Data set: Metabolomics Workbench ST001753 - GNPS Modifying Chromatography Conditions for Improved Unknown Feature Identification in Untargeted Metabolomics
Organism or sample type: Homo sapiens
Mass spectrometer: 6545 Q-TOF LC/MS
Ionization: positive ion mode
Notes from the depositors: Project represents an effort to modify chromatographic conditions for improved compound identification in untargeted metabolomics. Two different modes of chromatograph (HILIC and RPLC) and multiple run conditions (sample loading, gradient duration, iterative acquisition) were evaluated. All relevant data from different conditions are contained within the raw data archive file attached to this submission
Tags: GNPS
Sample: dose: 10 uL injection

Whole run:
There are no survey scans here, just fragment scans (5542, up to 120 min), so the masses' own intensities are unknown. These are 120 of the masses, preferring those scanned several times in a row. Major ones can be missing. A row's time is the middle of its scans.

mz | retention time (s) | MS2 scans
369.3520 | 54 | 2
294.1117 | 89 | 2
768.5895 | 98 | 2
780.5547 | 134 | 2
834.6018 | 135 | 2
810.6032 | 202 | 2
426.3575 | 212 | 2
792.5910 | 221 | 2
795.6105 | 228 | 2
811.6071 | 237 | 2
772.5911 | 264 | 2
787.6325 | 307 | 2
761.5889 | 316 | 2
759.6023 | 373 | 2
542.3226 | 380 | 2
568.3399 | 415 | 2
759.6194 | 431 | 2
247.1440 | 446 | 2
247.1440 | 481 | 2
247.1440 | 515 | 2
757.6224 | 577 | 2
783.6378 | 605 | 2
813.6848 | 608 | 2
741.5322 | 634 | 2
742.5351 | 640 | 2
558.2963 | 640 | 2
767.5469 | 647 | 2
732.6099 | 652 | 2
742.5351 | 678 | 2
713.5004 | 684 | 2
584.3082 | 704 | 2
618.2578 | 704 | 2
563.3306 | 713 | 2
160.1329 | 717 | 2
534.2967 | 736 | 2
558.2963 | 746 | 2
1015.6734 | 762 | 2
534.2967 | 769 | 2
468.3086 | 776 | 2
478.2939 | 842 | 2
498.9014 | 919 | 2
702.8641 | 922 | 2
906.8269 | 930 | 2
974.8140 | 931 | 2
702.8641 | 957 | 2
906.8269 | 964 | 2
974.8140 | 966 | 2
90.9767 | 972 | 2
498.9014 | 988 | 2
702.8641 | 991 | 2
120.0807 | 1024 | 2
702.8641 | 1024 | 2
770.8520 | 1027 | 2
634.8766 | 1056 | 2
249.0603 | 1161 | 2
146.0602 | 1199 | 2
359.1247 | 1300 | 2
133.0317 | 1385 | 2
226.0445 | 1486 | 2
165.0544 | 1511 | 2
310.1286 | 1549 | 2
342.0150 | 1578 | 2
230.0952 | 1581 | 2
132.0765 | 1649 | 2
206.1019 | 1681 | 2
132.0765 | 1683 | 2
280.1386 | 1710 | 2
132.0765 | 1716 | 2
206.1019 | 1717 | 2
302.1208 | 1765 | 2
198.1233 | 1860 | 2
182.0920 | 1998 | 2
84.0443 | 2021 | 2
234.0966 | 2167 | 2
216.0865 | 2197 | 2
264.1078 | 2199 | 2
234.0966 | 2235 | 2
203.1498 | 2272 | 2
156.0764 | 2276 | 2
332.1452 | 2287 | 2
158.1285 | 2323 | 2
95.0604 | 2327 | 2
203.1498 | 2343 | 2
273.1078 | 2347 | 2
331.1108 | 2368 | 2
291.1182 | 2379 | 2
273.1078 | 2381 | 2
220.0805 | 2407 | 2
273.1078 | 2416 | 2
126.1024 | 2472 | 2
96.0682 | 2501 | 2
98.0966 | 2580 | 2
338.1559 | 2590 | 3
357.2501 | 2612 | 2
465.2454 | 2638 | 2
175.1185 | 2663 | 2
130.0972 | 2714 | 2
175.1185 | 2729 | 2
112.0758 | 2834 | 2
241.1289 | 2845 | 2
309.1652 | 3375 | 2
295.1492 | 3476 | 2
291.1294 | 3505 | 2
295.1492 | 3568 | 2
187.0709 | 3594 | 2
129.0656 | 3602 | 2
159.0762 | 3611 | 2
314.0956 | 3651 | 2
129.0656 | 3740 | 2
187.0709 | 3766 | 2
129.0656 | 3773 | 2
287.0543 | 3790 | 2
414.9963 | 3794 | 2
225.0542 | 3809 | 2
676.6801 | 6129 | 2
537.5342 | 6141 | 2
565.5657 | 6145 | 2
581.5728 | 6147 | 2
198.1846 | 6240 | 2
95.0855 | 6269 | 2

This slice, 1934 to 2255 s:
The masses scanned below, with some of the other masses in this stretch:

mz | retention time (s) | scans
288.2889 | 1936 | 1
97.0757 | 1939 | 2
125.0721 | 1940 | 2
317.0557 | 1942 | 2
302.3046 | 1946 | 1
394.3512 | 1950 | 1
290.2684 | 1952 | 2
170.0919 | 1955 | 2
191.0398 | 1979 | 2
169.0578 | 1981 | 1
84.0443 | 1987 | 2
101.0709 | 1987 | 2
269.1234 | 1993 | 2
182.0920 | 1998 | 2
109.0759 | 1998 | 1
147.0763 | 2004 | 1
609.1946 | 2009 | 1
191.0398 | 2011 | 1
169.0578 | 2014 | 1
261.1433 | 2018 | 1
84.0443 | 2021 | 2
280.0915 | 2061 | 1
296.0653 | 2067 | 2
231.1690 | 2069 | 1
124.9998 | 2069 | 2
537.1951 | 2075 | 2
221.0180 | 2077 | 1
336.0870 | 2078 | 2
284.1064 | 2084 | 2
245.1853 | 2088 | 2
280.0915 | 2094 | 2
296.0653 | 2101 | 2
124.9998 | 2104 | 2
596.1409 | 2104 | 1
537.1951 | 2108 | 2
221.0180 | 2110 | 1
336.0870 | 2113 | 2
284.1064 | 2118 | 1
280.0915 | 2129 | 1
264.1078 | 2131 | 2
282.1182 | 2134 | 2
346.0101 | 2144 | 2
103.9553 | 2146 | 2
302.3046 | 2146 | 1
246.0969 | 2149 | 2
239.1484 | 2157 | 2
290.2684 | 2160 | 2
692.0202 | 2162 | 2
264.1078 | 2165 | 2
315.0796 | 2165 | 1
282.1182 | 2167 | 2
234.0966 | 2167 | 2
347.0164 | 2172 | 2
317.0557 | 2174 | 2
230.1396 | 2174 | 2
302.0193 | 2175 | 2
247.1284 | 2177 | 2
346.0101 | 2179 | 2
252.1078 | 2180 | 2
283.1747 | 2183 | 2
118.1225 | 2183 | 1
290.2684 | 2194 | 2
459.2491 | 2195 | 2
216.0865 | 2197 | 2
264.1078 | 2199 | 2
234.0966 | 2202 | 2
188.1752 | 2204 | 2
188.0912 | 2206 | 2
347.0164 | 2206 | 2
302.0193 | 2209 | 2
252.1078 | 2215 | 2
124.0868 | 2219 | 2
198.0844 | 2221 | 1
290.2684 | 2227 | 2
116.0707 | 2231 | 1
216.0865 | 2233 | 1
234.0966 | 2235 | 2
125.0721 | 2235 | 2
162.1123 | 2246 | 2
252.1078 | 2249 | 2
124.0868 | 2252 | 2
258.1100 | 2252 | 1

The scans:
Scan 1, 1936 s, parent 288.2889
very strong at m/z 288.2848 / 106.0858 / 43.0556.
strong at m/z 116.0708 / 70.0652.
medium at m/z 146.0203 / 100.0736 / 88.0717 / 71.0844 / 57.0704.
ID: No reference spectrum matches. No confident formula. Small ions: 106.0858 C4H12NO2+, 71.0844 C5H11+, 70.0652 C4H8N+, 57.0704 C4H9+. Possible markers: 70.0652 (proline immonium).

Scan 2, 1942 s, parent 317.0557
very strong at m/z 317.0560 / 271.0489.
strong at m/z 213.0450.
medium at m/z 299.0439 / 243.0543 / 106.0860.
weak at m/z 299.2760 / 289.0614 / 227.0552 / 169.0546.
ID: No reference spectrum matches. Tentative formulas, best first: C10H13N4O6S+, score 0.17. Precursor loses H2O to 299.0439, CH2O2 to 271.0489. Small ions: 106.0860 C4H12NO2+.

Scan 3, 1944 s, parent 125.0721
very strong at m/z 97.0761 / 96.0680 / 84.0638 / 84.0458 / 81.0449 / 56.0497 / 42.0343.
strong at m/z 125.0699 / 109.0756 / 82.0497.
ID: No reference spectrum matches. No confident formula. Precursor loses CO to 97.0761. Small ions: 109.0756 C6H9N2+, 97.0761 C5H9N2+, 81.0449 C4H5N2+, 56.0497 C3H6N+, 42.0343 C2H4N+.

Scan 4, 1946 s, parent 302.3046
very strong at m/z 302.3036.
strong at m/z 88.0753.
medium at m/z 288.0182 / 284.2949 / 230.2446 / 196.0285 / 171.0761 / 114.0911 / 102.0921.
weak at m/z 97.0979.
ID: Likely formula C18H39NO2 ([M+H]+, ion C18H40NO2+).

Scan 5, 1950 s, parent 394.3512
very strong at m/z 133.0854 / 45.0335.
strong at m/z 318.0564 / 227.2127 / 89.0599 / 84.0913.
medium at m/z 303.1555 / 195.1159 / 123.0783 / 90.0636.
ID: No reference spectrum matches. No confident formula. Small ions: 89.0599 C4H9O2+, 45.0335 C2H5O+. Possible markers: 89.0599 (polyethylene glycol unit).

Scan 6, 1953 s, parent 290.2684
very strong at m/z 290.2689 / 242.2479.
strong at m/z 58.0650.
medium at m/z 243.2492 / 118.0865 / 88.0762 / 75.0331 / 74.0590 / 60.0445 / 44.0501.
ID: [M+H]+ of C16H35NO3; a weak lead is N,N-bis(2-hydroxyethyl)dodecan-1-amine oxide, CCCCCCCCCCCC[N+]([O-])(CCO)CCO or something close to it. Class: Organonitrogen compounds.

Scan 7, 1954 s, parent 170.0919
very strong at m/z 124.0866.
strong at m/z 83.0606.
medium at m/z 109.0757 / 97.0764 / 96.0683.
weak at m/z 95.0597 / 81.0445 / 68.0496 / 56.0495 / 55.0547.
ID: Likely 1-Methyl-L-histidine, Cn1cnc(CC(N)C(=O)O)c1 (C7H11N3O2, [M+H]+). Class: Carboxylic acids and derivatives.
Chance of each structure for C7H11N3O2 [M+H]+:
- 0.88 1-Methyl-L-histidine, Cn1cnc(CC(N)C(=O)O)c1
- 0.12 other

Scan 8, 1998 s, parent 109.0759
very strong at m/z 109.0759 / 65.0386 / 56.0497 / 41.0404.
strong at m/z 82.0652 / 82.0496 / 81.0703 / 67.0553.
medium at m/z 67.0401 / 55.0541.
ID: Composition C6H9N2+; not identified further.

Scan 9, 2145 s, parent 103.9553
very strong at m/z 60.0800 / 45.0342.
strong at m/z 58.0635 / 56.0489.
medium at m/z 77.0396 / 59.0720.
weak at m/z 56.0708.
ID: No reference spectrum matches. No confident formula.

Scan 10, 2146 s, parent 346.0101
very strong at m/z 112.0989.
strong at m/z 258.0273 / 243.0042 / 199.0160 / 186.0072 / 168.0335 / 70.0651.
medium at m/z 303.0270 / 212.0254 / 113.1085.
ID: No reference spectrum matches. No confident formula. Small ions: 113.1085 C6H13N2+, 70.0651 C4H8N+. Possible markers: 70.0651 (proline immonium).

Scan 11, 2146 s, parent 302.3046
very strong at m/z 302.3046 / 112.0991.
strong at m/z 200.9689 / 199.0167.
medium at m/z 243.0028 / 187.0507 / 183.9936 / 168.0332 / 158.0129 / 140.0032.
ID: Ion formula probably C18H40NO2+. Some main peaks are unassigned, so the spectrum may be mixed.

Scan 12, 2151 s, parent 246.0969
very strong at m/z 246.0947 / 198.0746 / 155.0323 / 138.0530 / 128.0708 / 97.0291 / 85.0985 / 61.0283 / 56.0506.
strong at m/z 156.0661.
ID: Ion formula probably C10H16NO6+.

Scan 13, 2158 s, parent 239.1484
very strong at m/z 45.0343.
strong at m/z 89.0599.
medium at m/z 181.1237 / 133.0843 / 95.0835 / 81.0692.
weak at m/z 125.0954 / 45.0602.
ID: Likely pentaethylene glycol, OCCOCCOCCOCCOCCO or a close isomer (C10H22O6, [M+H]+). Class: Organooxygen compounds.
Chance of each structure for C10H22O6 [M+H]+:
- 0.37 pentaethylene glycol, OCCOCCOCCOCCOCCO
- 0.63 other

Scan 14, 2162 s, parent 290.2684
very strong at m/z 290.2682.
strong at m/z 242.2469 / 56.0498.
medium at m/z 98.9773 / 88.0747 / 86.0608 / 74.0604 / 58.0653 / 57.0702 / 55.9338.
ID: Likely formula C16H35NO3 ([M+H]+, ion C16H36NO3+).

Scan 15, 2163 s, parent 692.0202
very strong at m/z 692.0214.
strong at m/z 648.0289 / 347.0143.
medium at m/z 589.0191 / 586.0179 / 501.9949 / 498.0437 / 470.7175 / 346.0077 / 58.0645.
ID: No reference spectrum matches. No confident formula. Precursor loses CO2 to 648.0289. Small ions: 58.0645 C3H8N+.

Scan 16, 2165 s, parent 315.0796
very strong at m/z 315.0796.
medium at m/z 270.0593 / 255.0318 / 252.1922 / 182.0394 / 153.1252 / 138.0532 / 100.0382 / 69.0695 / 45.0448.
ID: Likely EDTA, O=C(O)CN(CCN(CC(=O)O)CC(=O)O)CC(=O)O (C10H16N2O8, [M+Na]+). Class: Carboxylic acids and derivatives. A better scan would help confirm this.
Chance of each structure for C10H16N2O8 [M+Na]+:
- 0.80 EDTA, O=C(O)CN(CCN(CC(=O)O)CC(=O)O)CC(=O)O
- 0.03 CC(=O)ON(CCN(CC(=O)O)CC(=O)O)CC(=O)O
- 0.17 other

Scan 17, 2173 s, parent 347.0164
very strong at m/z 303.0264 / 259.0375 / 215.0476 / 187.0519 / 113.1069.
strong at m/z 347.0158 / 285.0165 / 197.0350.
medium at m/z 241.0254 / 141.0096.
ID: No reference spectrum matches. No confident formula. Precursor loses CO2 to 303.0264. Small ions: 113.1069 C6H13N2+.

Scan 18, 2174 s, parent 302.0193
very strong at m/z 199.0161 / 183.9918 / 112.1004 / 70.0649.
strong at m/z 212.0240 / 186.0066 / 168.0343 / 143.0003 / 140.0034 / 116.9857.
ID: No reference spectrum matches. No confident formula. Small ions: 70.0649 C4H8N+. Possible markers: 70.0649 (proline immonium).

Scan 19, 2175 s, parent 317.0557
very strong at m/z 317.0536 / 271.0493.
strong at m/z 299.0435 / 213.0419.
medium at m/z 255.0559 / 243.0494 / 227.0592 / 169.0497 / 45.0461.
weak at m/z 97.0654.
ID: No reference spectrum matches. Tentative formulas, best first: C10H13N4O6S+, score 0.16. Precursor loses H2O to 299.0435, CH2O2 to 271.0493.

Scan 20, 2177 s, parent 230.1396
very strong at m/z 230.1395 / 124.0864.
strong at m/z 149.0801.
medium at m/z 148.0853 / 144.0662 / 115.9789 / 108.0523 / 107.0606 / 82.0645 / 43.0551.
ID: Ion formula probably C12H16N5+. Class: Diazines. A better scan would help confirm this.

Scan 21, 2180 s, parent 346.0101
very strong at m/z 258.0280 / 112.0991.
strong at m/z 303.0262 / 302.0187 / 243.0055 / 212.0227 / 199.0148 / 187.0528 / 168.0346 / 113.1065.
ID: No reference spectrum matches. No confident formula. Precursor loses CO2 to 302.0187. Small ions: 113.1065 C6H13N2+.

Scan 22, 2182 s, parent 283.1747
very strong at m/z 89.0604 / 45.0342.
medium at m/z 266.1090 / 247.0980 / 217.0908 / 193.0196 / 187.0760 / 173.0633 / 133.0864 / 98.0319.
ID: Likely formula C12H26O7 ([M+H]+, ion C12H27O7+). A better scan would help confirm this.

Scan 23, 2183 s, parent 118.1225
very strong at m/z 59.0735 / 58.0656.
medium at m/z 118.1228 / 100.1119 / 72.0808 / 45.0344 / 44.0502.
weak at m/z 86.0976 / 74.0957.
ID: Likely N,N-Diethylethanolamine, CCN(CC)CCO (C6H15NO, [M+H]+). Class: Organonitrogen compounds.
Chance of each structure for C6H15NO [M+H]+:
- 0.80 N,N-Diethylethanolamine, CCN(CC)CCO
- 0.20 other

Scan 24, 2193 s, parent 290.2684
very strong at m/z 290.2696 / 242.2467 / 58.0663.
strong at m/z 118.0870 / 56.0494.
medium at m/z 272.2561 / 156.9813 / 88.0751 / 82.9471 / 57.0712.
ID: Likely formula C16H35NO3 ([M+H]+, ion C16H36NO3+).

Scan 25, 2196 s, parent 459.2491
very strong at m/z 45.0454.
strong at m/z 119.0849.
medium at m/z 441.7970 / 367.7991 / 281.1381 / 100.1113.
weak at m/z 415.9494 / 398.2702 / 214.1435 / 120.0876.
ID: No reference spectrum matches. Tentative formulas, best first: C25H35N2O6+, score 0.20. Small ions: 100.1113 C6H14N+.

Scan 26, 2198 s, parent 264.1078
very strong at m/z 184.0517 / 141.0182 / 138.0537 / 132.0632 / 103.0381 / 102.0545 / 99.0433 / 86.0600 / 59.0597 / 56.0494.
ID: Ion formula probably C10H18NO7+. A better scan would help confirm this.

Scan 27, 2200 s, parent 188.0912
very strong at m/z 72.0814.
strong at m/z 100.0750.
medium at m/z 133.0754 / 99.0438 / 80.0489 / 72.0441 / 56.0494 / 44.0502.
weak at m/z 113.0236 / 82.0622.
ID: Likely formula C8H13NO4 ([M+H]+, ion C8H14NO4+).
Chance of each structure for C8H13NO4 [M+H]+:
- 0.08 6-acetamido-2-oxohexanoic acid, CC(=O)NCCCCC(=O)C(=O)O
- 0.08 3-[(3-methyl-2-oxooxolan-3-yl)amino]propanoic acid, CC1(NCCC(=O)O)CCOC1=O
- 0.84 other

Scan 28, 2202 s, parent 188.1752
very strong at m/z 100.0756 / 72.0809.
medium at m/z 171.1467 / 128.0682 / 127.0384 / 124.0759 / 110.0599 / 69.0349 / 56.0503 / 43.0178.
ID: Likely N1-Acetylspermidine, CC(=O)NCCCNCCCCN (C9H21N3O, [M+H]+). Class: Carboximidic acids and derivatives. A better scan would help confirm this.
Chance of each structure for C9H21N3O [M+H]+:
- 0.83 N1-Acetylspermidine, CC(=O)NCCCNCCCCN
- 0.17 other

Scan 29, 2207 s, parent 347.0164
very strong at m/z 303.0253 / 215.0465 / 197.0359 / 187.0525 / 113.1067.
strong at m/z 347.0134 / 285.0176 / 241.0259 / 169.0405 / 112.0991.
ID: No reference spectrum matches. No confident formula. Precursor loses CO2 to 303.0253. Small ions: 113.1067 C6H13N2+.

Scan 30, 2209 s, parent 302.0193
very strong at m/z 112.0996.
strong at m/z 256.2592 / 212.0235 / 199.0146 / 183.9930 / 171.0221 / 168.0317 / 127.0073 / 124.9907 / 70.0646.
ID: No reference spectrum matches. No confident formula. Small ions: 70.0646 C4H8N+. Possible markers: 70.0646 (proline immonium).

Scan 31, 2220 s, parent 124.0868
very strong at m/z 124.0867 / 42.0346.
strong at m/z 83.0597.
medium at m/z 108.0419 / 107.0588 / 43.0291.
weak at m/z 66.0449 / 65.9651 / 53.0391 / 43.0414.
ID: Composition C6H10N3+; not identified further.

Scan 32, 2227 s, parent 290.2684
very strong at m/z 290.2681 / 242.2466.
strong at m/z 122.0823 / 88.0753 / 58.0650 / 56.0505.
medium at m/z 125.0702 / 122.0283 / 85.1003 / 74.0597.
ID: Composition C16H36NO3+; not identified further. Class: Organonitrogen compounds.
Chance of each structure for C16H35NO3 [M+H]+:
- 0.52 N,N-bis(2-hydroxyethyl)dodecan-1-amine oxide, CCCCCCCCCCCC[N+]([O-])(CCO)CCO
- 0.48 other

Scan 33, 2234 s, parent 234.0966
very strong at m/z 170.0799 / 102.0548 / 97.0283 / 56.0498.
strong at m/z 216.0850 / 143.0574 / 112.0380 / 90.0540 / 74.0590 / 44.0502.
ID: Composition C9H16NO6+; not identified further. Class: Carboxylic acids and derivatives.

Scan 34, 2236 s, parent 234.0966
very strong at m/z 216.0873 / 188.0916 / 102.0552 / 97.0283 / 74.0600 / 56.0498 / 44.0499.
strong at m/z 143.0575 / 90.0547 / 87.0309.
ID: Composition C9H16NO6+; not identified further. Class: Carboxylic acids and derivatives.

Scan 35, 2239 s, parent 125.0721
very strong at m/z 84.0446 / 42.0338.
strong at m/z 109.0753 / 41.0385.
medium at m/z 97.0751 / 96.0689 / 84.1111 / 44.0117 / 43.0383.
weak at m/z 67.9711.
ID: Composition C6H9N2O+; not identified further.

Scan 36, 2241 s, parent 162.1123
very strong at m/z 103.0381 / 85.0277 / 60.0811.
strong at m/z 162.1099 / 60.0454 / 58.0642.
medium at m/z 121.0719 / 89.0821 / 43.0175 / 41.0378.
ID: Composition C7H16NO3+; not identified further. Class: Organonitrogen compounds.

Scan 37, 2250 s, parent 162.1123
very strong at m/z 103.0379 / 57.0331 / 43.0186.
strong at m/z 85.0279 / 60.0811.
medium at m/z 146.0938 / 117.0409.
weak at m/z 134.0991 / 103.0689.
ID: Composition C7H16NO3+; not identified further.

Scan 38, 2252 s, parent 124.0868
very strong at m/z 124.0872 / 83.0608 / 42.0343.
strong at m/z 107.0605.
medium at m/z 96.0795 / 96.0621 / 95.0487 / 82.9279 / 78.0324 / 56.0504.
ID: Composition C6H10N3+; not identified further.

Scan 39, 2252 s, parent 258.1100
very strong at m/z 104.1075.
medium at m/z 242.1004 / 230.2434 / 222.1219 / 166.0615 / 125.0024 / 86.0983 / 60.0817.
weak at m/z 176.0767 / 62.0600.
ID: Level 3: C8H20NO6P | [M+H]+ | Glycero-3-phosphocholine or isomer | C[N+](C)(C)CCOP(=O)([O-])OCC(O)CO. Compound class: Lipids and lipid-like molecules / Glycerophospholipids.

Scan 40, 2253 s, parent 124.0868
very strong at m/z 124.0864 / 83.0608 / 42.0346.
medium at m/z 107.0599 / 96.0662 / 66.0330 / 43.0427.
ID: Composition C6H10N3+; not identified further.

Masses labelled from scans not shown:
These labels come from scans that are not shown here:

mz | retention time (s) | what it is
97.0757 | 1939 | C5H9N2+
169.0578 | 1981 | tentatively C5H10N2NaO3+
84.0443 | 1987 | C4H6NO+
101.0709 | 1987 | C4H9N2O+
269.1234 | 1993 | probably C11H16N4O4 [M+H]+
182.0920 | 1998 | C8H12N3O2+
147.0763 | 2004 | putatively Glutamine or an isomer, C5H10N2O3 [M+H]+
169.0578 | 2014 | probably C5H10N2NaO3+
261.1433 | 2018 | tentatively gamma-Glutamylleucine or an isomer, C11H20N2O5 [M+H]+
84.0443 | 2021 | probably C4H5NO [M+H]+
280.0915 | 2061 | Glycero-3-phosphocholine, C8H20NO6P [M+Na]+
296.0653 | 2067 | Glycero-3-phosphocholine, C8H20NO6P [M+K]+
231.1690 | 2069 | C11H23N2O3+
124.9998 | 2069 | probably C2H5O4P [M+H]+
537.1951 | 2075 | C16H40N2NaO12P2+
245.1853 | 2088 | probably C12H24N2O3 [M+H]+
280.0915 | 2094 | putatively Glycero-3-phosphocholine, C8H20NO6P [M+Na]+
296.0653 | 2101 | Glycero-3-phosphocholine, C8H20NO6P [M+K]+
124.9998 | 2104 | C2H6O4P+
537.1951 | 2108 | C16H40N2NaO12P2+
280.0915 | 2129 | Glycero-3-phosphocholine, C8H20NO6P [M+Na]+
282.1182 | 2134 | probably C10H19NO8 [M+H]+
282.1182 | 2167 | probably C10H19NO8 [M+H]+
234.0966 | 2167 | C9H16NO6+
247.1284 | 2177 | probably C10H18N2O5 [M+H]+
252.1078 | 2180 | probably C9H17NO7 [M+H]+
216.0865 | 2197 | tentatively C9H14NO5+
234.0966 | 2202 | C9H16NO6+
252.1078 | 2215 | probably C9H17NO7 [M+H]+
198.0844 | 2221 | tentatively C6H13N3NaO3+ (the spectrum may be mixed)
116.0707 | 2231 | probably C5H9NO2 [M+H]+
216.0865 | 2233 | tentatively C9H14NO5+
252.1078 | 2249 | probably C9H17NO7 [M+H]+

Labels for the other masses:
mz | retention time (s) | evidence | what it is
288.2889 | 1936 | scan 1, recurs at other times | not assigned (perhaps background, or a peak's tail)
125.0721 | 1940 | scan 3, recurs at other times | not assigned (perhaps background, or a peak's tail)
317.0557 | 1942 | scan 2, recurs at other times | not assigned (perhaps background, or a peak's tail)
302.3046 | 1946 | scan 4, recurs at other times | probably C18H39NO2 [M+H]+ (perhaps background, or a peak's tail)
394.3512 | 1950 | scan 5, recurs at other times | not assigned (perhaps background, or a peak's tail)
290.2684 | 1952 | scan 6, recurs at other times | tentatively N,N-bis(2-hydroxyethyl)dodecan-1-amine oxide or an isomer, C16H35NO3 [M+H]+, usually a lab contaminant (perhaps background, or a peak's tail)
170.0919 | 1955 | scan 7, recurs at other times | likely 1-Methyl-L-histidine, C7H11N3O2 [M+H]+ (perhaps background, or a peak's tail)
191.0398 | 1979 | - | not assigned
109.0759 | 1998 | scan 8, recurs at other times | C6H9N2+ (perhaps background, or a peak's tail)
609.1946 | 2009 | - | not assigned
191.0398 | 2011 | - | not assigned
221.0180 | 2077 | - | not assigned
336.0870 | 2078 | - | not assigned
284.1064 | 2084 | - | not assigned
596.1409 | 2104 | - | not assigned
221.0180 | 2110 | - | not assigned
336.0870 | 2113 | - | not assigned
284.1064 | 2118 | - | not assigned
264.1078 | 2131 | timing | probably [M+H-H2O]+ of the molecule that gives 282.1182 (C10H19NO8)
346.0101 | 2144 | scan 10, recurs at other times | not assigned (perhaps background, or a peak's tail)
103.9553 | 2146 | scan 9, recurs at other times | not assigned (perhaps background, or a peak's tail)
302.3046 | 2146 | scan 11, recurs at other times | tentatively C18H40NO2+ (the spectrum may be mixed) (perhaps background, or a peak's tail)
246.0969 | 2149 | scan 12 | tentatively C10H16NO6+
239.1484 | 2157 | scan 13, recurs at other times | likely pentaethylene glycol or an isomer, C10H22O6 [M+H]+, usually a lab contaminant (perhaps background, or a peak's tail)
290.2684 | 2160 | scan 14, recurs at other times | probably C16H35NO3 [M+H]+ (perhaps background, or a peak's tail)
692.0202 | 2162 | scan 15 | not assigned
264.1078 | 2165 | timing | probably [M+H-H2O]+ of the molecule that gives 282.1182 (C10H19NO8)
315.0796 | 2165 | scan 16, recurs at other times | likely EDTA, C10H16N2O8 [M+Na]+, usually a lab contaminant (perhaps background, or a peak's tail)
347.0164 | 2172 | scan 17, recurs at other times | not assigned (perhaps background, or a peak's tail)
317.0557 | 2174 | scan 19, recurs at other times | not assigned (perhaps background, or a peak's tail)
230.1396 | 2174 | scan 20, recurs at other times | tentatively C12H16N5+ (perhaps background, or a peak's tail)
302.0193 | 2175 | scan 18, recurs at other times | not assigned (perhaps background, or a peak's tail)
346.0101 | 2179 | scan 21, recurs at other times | not assigned (perhaps background, or a peak's tail)
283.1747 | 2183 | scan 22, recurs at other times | probably C12H26O7 [M+H]+ (perhaps background, or a peak's tail)
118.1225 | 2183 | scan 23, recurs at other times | likely N,N-Diethylethanolamine, C6H15NO [M+H]+, usually a lab contaminant (perhaps background, or a peak's tail)
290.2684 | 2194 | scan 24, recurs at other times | probably C16H35NO3 [M+H]+ (perhaps background, or a peak's tail)
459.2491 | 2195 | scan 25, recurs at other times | not assigned (perhaps background, or a peak's tail)
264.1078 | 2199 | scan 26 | tentatively C10H18NO7+
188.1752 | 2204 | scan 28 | likely N1-Acetylspermidine, C9H21N3O [M+H]+
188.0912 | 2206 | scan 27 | probably C8H13NO4 [M+H]+
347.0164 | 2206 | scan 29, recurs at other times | not assigned (perhaps background, or a peak's tail)
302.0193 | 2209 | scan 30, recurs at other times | not assigned (perhaps background, or a peak's tail)
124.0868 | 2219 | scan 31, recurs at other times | C6H10N3+ (perhaps background, or a peak's tail)
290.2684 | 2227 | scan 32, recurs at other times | C16H36NO3+ (perhaps background, or a peak's tail)
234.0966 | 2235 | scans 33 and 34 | C9H16NO6+
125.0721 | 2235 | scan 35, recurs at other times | C6H9N2O+ (perhaps background, or a peak's tail)
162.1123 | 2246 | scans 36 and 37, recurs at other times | C7H16NO3+ (perhaps background, or a peak's tail)
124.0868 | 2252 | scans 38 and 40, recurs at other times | C6H10N3+ (perhaps background, or a peak's tail)
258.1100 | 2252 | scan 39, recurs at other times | tentatively Glycero-3-phosphocholine or an isomer, C8H20NO6P [M+H]+ (perhaps background, or a peak's tail)

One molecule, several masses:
- At 2134 s, 2 masses probably come from one molecule, C10H19NO8: 282.1182 [M+H]+ and 264.1078 [M+H-H2O]+.
- At 2167 s, 2 masses probably come from one molecule, C10H19NO8: 282.1182 [M+H]+ and 264.1078 [M+H-H2O]+.